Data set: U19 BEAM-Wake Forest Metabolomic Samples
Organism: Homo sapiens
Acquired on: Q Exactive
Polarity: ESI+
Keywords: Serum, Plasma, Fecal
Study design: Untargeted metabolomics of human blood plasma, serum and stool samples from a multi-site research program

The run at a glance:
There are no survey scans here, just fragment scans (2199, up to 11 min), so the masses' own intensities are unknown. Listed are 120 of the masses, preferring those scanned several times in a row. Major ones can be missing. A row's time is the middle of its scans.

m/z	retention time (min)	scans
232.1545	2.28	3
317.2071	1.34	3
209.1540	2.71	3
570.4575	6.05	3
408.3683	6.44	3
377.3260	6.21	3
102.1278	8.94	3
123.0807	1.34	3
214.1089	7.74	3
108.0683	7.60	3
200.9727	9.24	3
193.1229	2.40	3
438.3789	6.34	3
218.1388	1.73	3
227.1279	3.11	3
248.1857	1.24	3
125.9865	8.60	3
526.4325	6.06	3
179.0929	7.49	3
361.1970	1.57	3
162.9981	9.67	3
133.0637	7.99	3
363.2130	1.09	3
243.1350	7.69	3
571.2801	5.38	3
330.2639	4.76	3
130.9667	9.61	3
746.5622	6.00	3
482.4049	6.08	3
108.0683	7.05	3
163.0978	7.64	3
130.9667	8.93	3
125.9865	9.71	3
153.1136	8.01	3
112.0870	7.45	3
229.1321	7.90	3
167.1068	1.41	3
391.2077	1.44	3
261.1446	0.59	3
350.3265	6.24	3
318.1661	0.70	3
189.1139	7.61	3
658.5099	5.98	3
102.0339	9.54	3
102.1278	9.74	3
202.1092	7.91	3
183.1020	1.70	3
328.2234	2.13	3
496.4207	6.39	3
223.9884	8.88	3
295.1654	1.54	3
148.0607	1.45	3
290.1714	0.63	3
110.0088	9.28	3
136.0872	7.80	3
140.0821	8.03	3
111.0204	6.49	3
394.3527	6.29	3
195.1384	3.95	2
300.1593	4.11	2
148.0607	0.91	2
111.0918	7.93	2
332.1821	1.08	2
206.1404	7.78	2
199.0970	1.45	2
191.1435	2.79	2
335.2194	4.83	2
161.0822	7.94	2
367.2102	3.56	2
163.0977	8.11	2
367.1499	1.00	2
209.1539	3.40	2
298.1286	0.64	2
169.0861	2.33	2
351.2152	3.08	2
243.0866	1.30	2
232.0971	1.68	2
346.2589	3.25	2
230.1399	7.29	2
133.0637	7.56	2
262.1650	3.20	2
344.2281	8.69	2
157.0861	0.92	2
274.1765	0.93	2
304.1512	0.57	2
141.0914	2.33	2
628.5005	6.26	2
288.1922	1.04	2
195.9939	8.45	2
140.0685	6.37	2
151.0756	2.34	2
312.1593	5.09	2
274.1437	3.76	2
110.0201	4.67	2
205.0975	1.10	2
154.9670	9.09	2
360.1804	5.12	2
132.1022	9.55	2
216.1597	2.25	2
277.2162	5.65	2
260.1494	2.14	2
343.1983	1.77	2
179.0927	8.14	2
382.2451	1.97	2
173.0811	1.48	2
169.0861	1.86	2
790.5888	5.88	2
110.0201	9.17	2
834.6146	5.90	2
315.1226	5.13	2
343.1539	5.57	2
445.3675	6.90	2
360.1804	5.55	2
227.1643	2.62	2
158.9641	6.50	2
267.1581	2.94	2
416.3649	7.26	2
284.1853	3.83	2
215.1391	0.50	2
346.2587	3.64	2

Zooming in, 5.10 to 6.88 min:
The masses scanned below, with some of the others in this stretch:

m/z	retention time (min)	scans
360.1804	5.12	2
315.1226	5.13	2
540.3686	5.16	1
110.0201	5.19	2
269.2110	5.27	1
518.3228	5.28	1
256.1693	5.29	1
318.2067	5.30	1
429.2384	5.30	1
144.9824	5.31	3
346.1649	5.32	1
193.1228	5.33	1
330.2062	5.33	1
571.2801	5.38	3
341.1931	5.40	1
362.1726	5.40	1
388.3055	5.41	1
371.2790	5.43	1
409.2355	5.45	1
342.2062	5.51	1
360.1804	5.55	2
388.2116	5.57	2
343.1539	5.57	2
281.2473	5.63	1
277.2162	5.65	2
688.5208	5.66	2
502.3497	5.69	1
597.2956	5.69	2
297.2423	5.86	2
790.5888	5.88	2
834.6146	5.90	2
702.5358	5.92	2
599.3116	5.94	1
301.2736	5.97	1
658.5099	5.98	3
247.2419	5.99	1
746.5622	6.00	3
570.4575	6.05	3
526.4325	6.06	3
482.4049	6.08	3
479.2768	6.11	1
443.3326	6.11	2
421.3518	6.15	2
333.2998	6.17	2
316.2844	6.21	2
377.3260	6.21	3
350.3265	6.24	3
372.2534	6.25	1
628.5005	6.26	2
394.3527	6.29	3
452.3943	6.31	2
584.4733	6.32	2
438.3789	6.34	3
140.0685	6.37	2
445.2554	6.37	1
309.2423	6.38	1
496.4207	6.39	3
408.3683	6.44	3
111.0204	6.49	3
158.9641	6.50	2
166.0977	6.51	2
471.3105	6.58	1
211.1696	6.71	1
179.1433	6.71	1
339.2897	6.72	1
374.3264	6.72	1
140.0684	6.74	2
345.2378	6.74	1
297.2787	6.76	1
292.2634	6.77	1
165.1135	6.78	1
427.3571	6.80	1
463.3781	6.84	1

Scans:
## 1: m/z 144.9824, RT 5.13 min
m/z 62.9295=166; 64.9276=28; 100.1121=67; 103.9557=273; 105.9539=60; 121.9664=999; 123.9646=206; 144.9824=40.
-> Likely inorganic or metal-containing ion. Confidence 0.80.

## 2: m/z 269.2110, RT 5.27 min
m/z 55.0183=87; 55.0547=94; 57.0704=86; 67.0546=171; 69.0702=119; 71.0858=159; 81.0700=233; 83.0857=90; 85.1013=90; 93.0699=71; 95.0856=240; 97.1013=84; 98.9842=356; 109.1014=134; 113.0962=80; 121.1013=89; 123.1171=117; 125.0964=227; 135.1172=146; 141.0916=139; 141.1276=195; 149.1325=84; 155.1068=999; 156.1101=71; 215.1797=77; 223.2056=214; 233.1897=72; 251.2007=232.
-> Mass differences fit H2O to 251.2007, CH2O2 to 223.2056. Peaks explained: 251.2007 C16H27O2+, 155.1068 C9H15O2+, 95.0856 C7H11+, 81.0700 C6H9+. A weak lead: FA 16:2;O, C16H28O3, [M+H]+. Confidence 0.53.

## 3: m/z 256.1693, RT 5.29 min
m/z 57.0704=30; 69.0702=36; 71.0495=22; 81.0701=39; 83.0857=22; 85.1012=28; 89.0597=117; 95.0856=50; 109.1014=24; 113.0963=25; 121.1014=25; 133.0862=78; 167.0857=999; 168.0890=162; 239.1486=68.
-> Composition C17H22NO+; not identified further. Confidence 0.97. Likely class: Benzene and substituted derivatives. This scan alone may not settle the call.

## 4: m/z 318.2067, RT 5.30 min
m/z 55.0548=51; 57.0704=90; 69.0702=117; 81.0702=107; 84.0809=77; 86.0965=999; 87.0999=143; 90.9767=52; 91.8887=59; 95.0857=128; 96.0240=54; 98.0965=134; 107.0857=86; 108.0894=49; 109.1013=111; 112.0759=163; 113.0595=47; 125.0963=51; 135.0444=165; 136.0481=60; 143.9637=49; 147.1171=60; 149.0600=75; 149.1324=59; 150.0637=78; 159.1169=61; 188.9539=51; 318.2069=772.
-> Fragment formulas: 135.0444 C8H7O2+, 112.0759 C6H10NO+, 86.0965 C5H12N+. Tentative composition C19H28NO3+. Confidence 0.86.

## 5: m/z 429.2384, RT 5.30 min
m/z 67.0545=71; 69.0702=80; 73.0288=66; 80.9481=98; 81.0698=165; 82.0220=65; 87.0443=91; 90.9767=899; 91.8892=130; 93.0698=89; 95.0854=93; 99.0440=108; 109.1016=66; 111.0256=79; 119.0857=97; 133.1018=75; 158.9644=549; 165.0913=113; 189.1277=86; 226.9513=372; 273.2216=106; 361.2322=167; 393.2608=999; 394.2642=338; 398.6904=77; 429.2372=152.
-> Low-mass fragments fit 165.0913 C10H13O2+, 119.0857 C9H11+, 99.0440 C5H7O2+, 95.0854 C7H11+, 81.0698 C6H9+. No confident formula. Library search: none.

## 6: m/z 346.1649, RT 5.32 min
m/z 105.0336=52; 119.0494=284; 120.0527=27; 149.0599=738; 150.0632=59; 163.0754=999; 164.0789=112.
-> Assigned ions: 163.0754 C10H11O2+, 149.0599 C9H9O2+, 119.0494 C8H7O+, 105.0336 C7H5O+. Tentatively 2-(2-benzoyloxyethoxy)ethyl 4-methylbenzoate, Cc1ccc(C(=O)OCCOCCOC(=O)c2ccccc2)cc1 or a related isomer (C19H20O5, [M+NH4]+). Confidence 0.51. Likely class: Benzene and substituted derivatives.
Structure candidates for C19H20O5 [M+NH4]+, most likely first: 2-(2-benzoyloxyethoxy)ethyl 4-methylbenzoate, Cc1ccc(C(=O)OCCOCCOC(=O)c2ccccc2)cc1, p=0.39 | Cc1cccc(C(=O)OCCOCCOC(=O)c2ccccc2)c1 (in silico), p=0.04 | something else, p=0.57

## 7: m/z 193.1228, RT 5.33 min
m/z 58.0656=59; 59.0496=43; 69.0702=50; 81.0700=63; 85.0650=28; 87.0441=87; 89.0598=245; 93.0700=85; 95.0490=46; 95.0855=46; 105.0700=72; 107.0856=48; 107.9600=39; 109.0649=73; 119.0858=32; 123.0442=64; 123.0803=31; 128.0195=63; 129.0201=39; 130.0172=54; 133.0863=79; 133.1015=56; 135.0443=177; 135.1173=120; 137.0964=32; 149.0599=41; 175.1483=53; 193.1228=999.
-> Mass differences fit C2H4O2 to 133.1015. Assigned product ions: 135.1173 C10H15+, 135.0443 C8H7O2+, 93.0700 C7H9+, 87.0441 C4H7O2+. C12H17O2+; most likely C12H16O2 as [M+H]+. No structure assigned. Confidence 0.87.

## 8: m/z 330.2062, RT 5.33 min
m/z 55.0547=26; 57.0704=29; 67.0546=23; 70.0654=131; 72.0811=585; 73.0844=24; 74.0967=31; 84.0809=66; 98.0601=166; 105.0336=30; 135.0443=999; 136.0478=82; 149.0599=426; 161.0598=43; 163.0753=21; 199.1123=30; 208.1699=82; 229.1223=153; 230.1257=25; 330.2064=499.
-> Peaks explained: 229.1223 C15H17O2+, 149.0599 C9H9O2+, 135.0443 C8H7O2+, 98.0601 C5H8NO+, 72.0811 C4H10N+, 70.0654 C4H8N+. Composition C20H28NO3+; not identified further. Confidence 1.00. Likely class: Benzodioxoles.

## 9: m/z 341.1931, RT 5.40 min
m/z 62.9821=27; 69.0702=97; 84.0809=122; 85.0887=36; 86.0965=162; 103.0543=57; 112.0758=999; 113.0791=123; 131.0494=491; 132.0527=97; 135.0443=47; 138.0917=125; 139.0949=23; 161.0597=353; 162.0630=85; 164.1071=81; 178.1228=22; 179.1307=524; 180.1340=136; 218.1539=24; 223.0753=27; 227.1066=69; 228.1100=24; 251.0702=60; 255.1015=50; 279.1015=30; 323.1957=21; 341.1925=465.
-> Low-mass fragments fit 138.0917 C8H12NO+, 112.0758 C6H10NO+, 86.0965 C5H12N+, 84.0809 C5H10N+, 69.0702 C5H9+. No confident formula. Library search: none.

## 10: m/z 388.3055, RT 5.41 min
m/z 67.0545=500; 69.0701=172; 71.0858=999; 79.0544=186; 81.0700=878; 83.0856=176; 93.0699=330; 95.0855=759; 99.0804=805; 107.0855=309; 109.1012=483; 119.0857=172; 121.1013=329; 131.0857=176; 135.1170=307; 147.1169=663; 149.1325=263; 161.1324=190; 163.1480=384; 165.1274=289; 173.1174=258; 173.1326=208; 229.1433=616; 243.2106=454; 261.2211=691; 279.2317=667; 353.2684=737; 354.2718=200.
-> Mass differences fit H2O + NH3 to 353.2684. Assigned ions: 99.0804 C6H11O+, 81.0700 C6H9+, 71.0858 C5H11+. C21H42NO5+; most likely C21H38O5 as [M+NH4]+. No structure assigned. Confidence 0.99.

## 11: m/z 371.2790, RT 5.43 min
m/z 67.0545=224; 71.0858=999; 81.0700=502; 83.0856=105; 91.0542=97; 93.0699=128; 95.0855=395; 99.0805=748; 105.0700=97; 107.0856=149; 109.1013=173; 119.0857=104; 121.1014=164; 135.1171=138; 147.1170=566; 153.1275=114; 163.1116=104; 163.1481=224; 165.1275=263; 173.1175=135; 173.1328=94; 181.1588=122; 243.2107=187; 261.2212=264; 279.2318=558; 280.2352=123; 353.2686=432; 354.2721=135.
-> Comes out with scan 10, and together they fit one molecule, C21H38O5, as [M+NH4]+ there and [M+H]+ here. Mass differences fit H2O to 353.2686. Peaks explained: 279.2318 C18H31O2+, 147.1170 C11H15+, 99.0805 C6H11O+, 71.0858 C5H11+. Probably MG 18:2;O, C21H38O5, as [M+H]+. Confidence 0.70.

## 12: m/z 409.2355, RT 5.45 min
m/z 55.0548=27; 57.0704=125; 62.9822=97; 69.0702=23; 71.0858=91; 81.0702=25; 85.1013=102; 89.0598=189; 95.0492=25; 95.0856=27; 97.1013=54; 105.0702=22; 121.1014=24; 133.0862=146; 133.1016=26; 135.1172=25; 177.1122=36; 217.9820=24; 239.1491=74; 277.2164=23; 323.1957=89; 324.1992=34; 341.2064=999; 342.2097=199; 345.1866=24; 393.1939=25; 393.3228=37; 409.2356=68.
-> Appears at about the same time as scan 11, and together they fit one molecule, C21H38O5, as [M+H]+ there and [M+K]+ here. That would make the ion C21H38KO5+.

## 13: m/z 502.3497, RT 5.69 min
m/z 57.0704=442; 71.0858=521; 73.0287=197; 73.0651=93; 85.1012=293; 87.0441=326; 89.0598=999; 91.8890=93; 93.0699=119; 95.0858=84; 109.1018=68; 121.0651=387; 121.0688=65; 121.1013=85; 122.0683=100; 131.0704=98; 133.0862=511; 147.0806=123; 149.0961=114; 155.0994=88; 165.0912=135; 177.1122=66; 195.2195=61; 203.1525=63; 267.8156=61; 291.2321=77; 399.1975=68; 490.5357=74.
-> Low-mass fragments fit 133.0862 C6H13O3+, 121.0651 C8H9O+, 89.0598 C4H9O2+, 71.0858 C5H11+, 57.0704 C4H9+. No confident formula. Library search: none.

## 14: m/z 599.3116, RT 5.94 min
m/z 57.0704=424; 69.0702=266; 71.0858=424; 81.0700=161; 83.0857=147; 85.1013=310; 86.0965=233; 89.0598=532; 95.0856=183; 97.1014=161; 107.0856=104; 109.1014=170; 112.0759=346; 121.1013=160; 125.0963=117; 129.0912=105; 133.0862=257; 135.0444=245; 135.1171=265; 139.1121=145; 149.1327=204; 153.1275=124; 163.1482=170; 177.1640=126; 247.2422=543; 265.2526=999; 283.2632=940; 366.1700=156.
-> Low-mass fragments fit 112.0759 C6H10NO+, 89.0598 C4H9O2+, 85.1013 C6H13+, 71.0858 C5H11+, 57.0704 C4H9+. No confident formula. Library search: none.

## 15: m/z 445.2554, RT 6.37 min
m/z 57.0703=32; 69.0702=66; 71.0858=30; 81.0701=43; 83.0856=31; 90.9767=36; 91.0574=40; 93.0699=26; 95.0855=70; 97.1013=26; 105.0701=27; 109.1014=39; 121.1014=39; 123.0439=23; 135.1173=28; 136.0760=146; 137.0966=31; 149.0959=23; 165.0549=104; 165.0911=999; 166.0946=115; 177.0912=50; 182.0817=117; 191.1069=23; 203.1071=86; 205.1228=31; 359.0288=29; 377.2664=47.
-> Tentative composition C24H38NaO6+. This ion alone may not settle the call. Confidence 0.68.

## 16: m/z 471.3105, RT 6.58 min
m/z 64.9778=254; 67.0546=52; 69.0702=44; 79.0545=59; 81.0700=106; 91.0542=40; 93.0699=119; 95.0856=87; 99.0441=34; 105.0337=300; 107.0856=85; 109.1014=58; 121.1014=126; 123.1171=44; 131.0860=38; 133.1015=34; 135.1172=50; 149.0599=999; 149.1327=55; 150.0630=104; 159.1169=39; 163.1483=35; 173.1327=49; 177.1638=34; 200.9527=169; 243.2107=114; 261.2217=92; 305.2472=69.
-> Assigned product ions: 149.0599 C9H9O2+, 105.0337 C7H5O+. Tentative composition C29H43O5+. Confidence 0.70.

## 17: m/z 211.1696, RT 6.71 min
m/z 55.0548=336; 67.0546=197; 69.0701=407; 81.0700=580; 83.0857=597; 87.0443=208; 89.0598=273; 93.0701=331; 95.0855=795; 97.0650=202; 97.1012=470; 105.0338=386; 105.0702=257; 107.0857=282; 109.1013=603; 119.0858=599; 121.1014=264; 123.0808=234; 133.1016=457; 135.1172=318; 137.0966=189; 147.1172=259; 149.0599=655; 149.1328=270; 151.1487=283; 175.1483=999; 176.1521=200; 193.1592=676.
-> Assigned ions: 193.1592 C13H21O+, 175.1483 C13H19+, 109.1013 C8H13+, 95.0855 C7H11+, 83.0857 C6H11+, 81.0700 C6H9+. C13H23O2+; most likely C13H22O2 as [M+H]+. No structure assigned. Confidence 0.88.

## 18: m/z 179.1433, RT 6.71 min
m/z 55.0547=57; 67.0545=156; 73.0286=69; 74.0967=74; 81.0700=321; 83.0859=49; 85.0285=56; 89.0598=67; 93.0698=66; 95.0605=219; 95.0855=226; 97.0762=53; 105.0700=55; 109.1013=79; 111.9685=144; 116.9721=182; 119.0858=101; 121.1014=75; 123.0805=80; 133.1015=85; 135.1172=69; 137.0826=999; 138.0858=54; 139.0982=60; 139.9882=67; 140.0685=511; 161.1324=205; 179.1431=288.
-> Mass differences fit H2O to 161.1324. Peaks explained: 161.1324 C12H17+, 95.0855 C7H11+, 81.0700 C6H9+, 67.0545 C5H7+. Tentative composition C12H19O+. Some main peaks are unassigned, so the spectrum may be mixed.

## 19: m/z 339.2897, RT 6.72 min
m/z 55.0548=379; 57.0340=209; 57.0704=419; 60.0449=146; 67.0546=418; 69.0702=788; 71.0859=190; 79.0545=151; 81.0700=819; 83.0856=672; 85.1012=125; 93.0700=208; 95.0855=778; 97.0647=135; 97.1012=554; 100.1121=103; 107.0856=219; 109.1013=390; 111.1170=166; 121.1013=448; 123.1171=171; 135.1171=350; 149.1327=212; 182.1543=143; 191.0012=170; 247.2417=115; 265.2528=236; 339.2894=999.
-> Fragment formulas: 81.0700 C6H9+, 69.0702 C5H9+. Composition C21H39O3+; not identified further. Confidence 1.00. Likely class: Glycerolipids.

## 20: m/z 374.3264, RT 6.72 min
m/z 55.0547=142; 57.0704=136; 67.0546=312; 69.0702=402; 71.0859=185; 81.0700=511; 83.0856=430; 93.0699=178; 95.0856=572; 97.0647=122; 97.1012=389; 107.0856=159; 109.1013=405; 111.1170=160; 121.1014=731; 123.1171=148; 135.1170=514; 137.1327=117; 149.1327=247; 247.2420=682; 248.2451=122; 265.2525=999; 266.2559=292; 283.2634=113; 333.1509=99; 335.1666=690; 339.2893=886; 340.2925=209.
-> Assigned ions: 339.2893 C21H39O3+, 265.2525 C18H33O+, 121.1014 C9H13+. Tentative: MG 18:1 (C21H40O4, [M+NH4]+). Double-bond position and branching are not determined. Belongs to monoacylglycerol.

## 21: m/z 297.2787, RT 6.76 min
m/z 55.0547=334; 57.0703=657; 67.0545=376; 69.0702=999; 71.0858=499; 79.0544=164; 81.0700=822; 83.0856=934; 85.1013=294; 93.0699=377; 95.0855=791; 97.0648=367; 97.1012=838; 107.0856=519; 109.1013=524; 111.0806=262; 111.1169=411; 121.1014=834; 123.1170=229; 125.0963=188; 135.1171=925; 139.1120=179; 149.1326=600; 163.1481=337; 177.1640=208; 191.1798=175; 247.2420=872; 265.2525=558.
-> Assigned product ions: 83.0856 C6H11+, 69.0702 C5H9+. Composition C19H37O2+; not identified further. Confidence 1.00. Likely class: Fatty Acyls.

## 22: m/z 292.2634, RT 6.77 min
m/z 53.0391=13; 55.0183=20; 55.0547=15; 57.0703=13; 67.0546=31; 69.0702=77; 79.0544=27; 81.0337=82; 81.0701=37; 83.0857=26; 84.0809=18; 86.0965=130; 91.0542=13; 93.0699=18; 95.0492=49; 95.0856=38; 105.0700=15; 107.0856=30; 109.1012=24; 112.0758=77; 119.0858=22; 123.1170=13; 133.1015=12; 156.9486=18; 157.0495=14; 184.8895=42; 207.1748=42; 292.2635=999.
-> Fragment formulas: 86.0965 C5H12N+, 81.0337 C5H5O+. Probably FA 14:2 amide of piperidine, C19H33NO, as [M+H]+. Confidence 0.74.

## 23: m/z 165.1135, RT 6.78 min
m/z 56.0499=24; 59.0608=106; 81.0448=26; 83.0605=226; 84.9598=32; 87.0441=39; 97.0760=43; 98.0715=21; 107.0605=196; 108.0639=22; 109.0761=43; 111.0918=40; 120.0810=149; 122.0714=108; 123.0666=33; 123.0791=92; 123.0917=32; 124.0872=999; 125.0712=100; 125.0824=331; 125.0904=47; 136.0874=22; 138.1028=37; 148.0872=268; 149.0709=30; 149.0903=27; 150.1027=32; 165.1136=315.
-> Fragment formulas: 148.0872 C8H10N3+, 125.0824 C5H9N4+, 124.0872 C6H10N3+, 122.0714 C6H8N3+, 107.0605 C6H7N2+, 83.0605 C4H7N2+. Composition C8H13N4+; not identified further. Confidence 1.00.

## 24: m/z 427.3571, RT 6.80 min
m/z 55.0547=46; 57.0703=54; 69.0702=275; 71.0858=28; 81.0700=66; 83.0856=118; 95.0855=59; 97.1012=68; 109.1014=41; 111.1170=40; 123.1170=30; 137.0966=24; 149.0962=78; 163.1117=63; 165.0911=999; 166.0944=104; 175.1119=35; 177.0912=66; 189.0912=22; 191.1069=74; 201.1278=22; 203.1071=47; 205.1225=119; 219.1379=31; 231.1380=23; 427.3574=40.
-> Fragments: 205.1225 C13H17O2+, 165.0911 C10H13O2+, 83.0856 C6H11+, 69.0702 C5H9+. Composition C29H47O2+; not identified further. Confidence 0.99. Likely class: Prenol lipids.

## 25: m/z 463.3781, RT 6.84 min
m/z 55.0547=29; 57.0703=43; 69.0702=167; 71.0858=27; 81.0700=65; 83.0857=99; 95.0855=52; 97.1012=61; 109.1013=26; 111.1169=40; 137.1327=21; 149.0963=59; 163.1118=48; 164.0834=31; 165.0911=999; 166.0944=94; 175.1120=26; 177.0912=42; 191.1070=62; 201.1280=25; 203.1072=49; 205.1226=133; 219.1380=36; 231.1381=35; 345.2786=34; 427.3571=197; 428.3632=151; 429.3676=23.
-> Mass differences fit 2 H2O to 427.3571. Peaks explained: 427.3571 C29H47O2+, 165.0911 C10H13O2+. Tentatively Cc1c(C)c2c(c(C)c1O)CCC(C)(CCCC(C)CCCC(C)(O)CCCC(C)(C)O)O2 or a related isomer (C29H50O4, [M+H]+). Confidence 0.51. Likely class: Prenol lipids.
Structure candidates for C29H50O4 [M+H]+, most likely first: Cc1c(C)c2c(c(C)c1O)CCC(C)(CCCC(C)CCCC(C)(O)CCCC(C)(C)O)O2, p=0.15 | Cc1c(C)c2c(c(C)c1O)CCC(C)(CCCC(C)CC(O)CC(C)CCCC(C)(C)O)O2, p=0.05 | something else, p=0.80

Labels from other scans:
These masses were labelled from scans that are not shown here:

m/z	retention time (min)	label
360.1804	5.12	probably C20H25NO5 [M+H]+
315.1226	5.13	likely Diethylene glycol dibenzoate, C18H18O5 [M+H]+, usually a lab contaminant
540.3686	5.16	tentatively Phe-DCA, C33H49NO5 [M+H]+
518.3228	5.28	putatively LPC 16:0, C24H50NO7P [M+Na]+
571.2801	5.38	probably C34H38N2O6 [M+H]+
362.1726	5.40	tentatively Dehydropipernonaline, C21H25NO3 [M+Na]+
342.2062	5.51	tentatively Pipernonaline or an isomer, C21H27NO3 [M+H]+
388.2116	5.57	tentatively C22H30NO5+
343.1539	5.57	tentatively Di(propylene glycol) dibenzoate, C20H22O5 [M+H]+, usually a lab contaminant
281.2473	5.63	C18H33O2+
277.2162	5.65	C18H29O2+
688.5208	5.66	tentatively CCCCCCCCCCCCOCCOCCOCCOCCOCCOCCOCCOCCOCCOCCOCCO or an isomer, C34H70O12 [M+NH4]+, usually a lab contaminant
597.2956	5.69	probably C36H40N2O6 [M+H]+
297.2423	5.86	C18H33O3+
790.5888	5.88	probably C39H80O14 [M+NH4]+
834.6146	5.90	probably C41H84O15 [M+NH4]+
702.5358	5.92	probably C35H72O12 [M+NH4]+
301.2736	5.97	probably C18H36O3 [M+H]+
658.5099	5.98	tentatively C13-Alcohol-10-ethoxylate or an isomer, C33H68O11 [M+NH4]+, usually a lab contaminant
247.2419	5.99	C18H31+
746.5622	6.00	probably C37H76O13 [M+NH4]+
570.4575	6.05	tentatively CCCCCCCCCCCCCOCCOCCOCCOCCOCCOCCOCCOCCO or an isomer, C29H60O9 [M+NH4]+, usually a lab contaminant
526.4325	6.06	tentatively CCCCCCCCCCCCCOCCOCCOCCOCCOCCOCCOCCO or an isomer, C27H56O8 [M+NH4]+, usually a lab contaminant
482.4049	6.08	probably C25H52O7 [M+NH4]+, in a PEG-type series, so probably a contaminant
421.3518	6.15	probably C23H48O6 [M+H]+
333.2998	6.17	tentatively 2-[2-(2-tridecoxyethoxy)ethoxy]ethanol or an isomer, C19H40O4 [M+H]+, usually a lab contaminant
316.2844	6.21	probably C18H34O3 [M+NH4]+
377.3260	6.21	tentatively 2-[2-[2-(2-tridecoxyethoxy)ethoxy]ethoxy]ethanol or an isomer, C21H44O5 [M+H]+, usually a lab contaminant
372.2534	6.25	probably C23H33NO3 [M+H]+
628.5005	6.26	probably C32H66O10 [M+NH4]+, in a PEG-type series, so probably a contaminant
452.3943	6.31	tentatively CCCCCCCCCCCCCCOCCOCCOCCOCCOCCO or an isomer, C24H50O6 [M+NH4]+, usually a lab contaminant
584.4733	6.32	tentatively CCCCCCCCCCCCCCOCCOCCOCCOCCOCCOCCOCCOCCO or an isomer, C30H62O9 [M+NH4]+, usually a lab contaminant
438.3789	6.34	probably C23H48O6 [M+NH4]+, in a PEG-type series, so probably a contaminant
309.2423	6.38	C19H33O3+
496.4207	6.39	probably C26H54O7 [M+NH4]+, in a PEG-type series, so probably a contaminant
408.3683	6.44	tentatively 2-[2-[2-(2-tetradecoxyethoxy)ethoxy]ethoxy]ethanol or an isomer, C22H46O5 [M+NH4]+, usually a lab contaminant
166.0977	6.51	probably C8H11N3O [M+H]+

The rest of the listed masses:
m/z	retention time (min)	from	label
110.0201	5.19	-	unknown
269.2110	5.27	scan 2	tentatively FA 16:2;O, C16H28O3 [M+H]+
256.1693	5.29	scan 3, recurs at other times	probably C17H22NO+ (perhaps background, or a peak's tail)
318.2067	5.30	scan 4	tentatively C19H28NO3+
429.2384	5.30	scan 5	unknown
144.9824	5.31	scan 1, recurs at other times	probably an inorganic or metal-containing ion (perhaps background, or a peak's tail)
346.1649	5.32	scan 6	tentatively 2-(2-benzoyloxyethoxy)ethyl 4-methylbenzoate or an isomer, C19H20O5 [M+NH4]+, usually a lab contaminant
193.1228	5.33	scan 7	probably C12H16O2 [M+H]+
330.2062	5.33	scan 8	C20H28NO3+
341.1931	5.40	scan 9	unknown
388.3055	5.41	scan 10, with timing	probably [M+NH4]+ of the molecule that gives 371.2790 (likely MG 18:2;O)
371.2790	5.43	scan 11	likely MG 18:2;O, C21H38O5 [M+H]+
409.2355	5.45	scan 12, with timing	probably [M+K]+ of the molecule that gives 371.2790 (likely MG 18:2;O)
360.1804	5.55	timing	probably [M+NH4]+ of the molecule that gives 343.1539 (tentatively Di(propylene glycol) dibenzoate), usually a lab contaminant
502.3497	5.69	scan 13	unknown
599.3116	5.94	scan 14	unknown
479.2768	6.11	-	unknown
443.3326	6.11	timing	probably [M+Na]+ of the molecule that gives 421.3518 (C23H48O6)
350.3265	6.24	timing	probably [M+NH4]+ of the molecule that gives 333.2998 (tentatively 2-[2-(2-tridecoxyethoxy)ethoxy]ethanol or an isomer), usually a lab contaminant
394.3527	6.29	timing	probably [M+NH4]+ of the molecule that gives 377.3260 (C21H44O5), usually a lab contaminant
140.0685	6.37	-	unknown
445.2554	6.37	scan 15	tentatively C24H38NaO6+
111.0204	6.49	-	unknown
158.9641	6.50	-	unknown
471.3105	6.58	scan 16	tentatively C29H43O5+
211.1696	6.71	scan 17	probably C13H22O2 [M+H]+
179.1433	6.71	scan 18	tentatively C12H19O+ (the spectrum may be mixed)
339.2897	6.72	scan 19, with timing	probably [M+H-H2O]+ of the molecule that gives 374.3264 (tentatively MG 18:1 or an isomer)
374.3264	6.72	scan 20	tentatively MG 18:1 or an isomer, C21H40O4 [M+NH4]+
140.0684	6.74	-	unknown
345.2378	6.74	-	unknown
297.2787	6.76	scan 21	C19H37O2+
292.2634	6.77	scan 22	likely FA 14:2 amide of piperidine, C19H33NO [M+H]+
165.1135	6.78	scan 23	C8H13N4+
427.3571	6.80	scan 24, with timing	probably [M+H-2H2O]+ of the molecule that gives 463.3781 (C29H50O4)
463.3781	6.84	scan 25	tentatively Cc1c(C)c2c(c(C)c1O)CCC(C)(CCCC(C)CCCC(C)(O)CCCC(C)(C)O)O2 or an isomer, C29H50O4 [M+H]+

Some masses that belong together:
- At 5.43 min, 3 masses probably come from one molecule, likely MG 18:2;O (C21H38O5): 371.2790 [M+H]+, 388.3055 [M+NH4]+ and 409.2355 [M+K]+.
- At 5.57 min, 2 masses probably come from one molecule, tentatively Di(propylene glycol) dibenzoate (C20H22O5), usually a lab contaminant: 343.1539 [M+H]+ and 360.1804 [M+NH4]+.
- At 6.15 min, 2 masses probably come from one molecule, C23H48O6: 421.3518 [M+H]+ and 443.3326 [M+Na]+.
- At 6.17 min, 2 masses probably come from one molecule, tentatively 2-[2-(2-tridecoxyethoxy)ethoxy]ethanol or an isomer (C19H40O4), usually a lab contaminant: 333.2998 [M+H]+ and 350.3265 [M+NH4]+.
- At 6.21 min, 2 masses probably come from one molecule, tentatively 2-[2-[2-(2-tridecoxyethoxy)ethoxy]ethoxy]ethanol or an isomer (C21H44O5), usually a lab contaminant: 377.3260 [M+H]+ and 394.3527 [M+NH4]+.
- At 6.72 min, 2 masses probably come from one molecule, tentatively MG 18:1 or an isomer (C21H40O4): 374.3264 [M+NH4]+ and 339.2897 [M+H-H2O]+.
- At 6.84 min, 2 masses probably come from one molecule, tentatively Cc1c(C)c2c(c(C)c1O)CCC(C)(CCCC(C)CCCC(C)(O)CCCC(C)(C)O)O2 or an isomer (C29H50O4): 463.3781 [M+H]+ and 427.3571 [M+H-2H2O]+.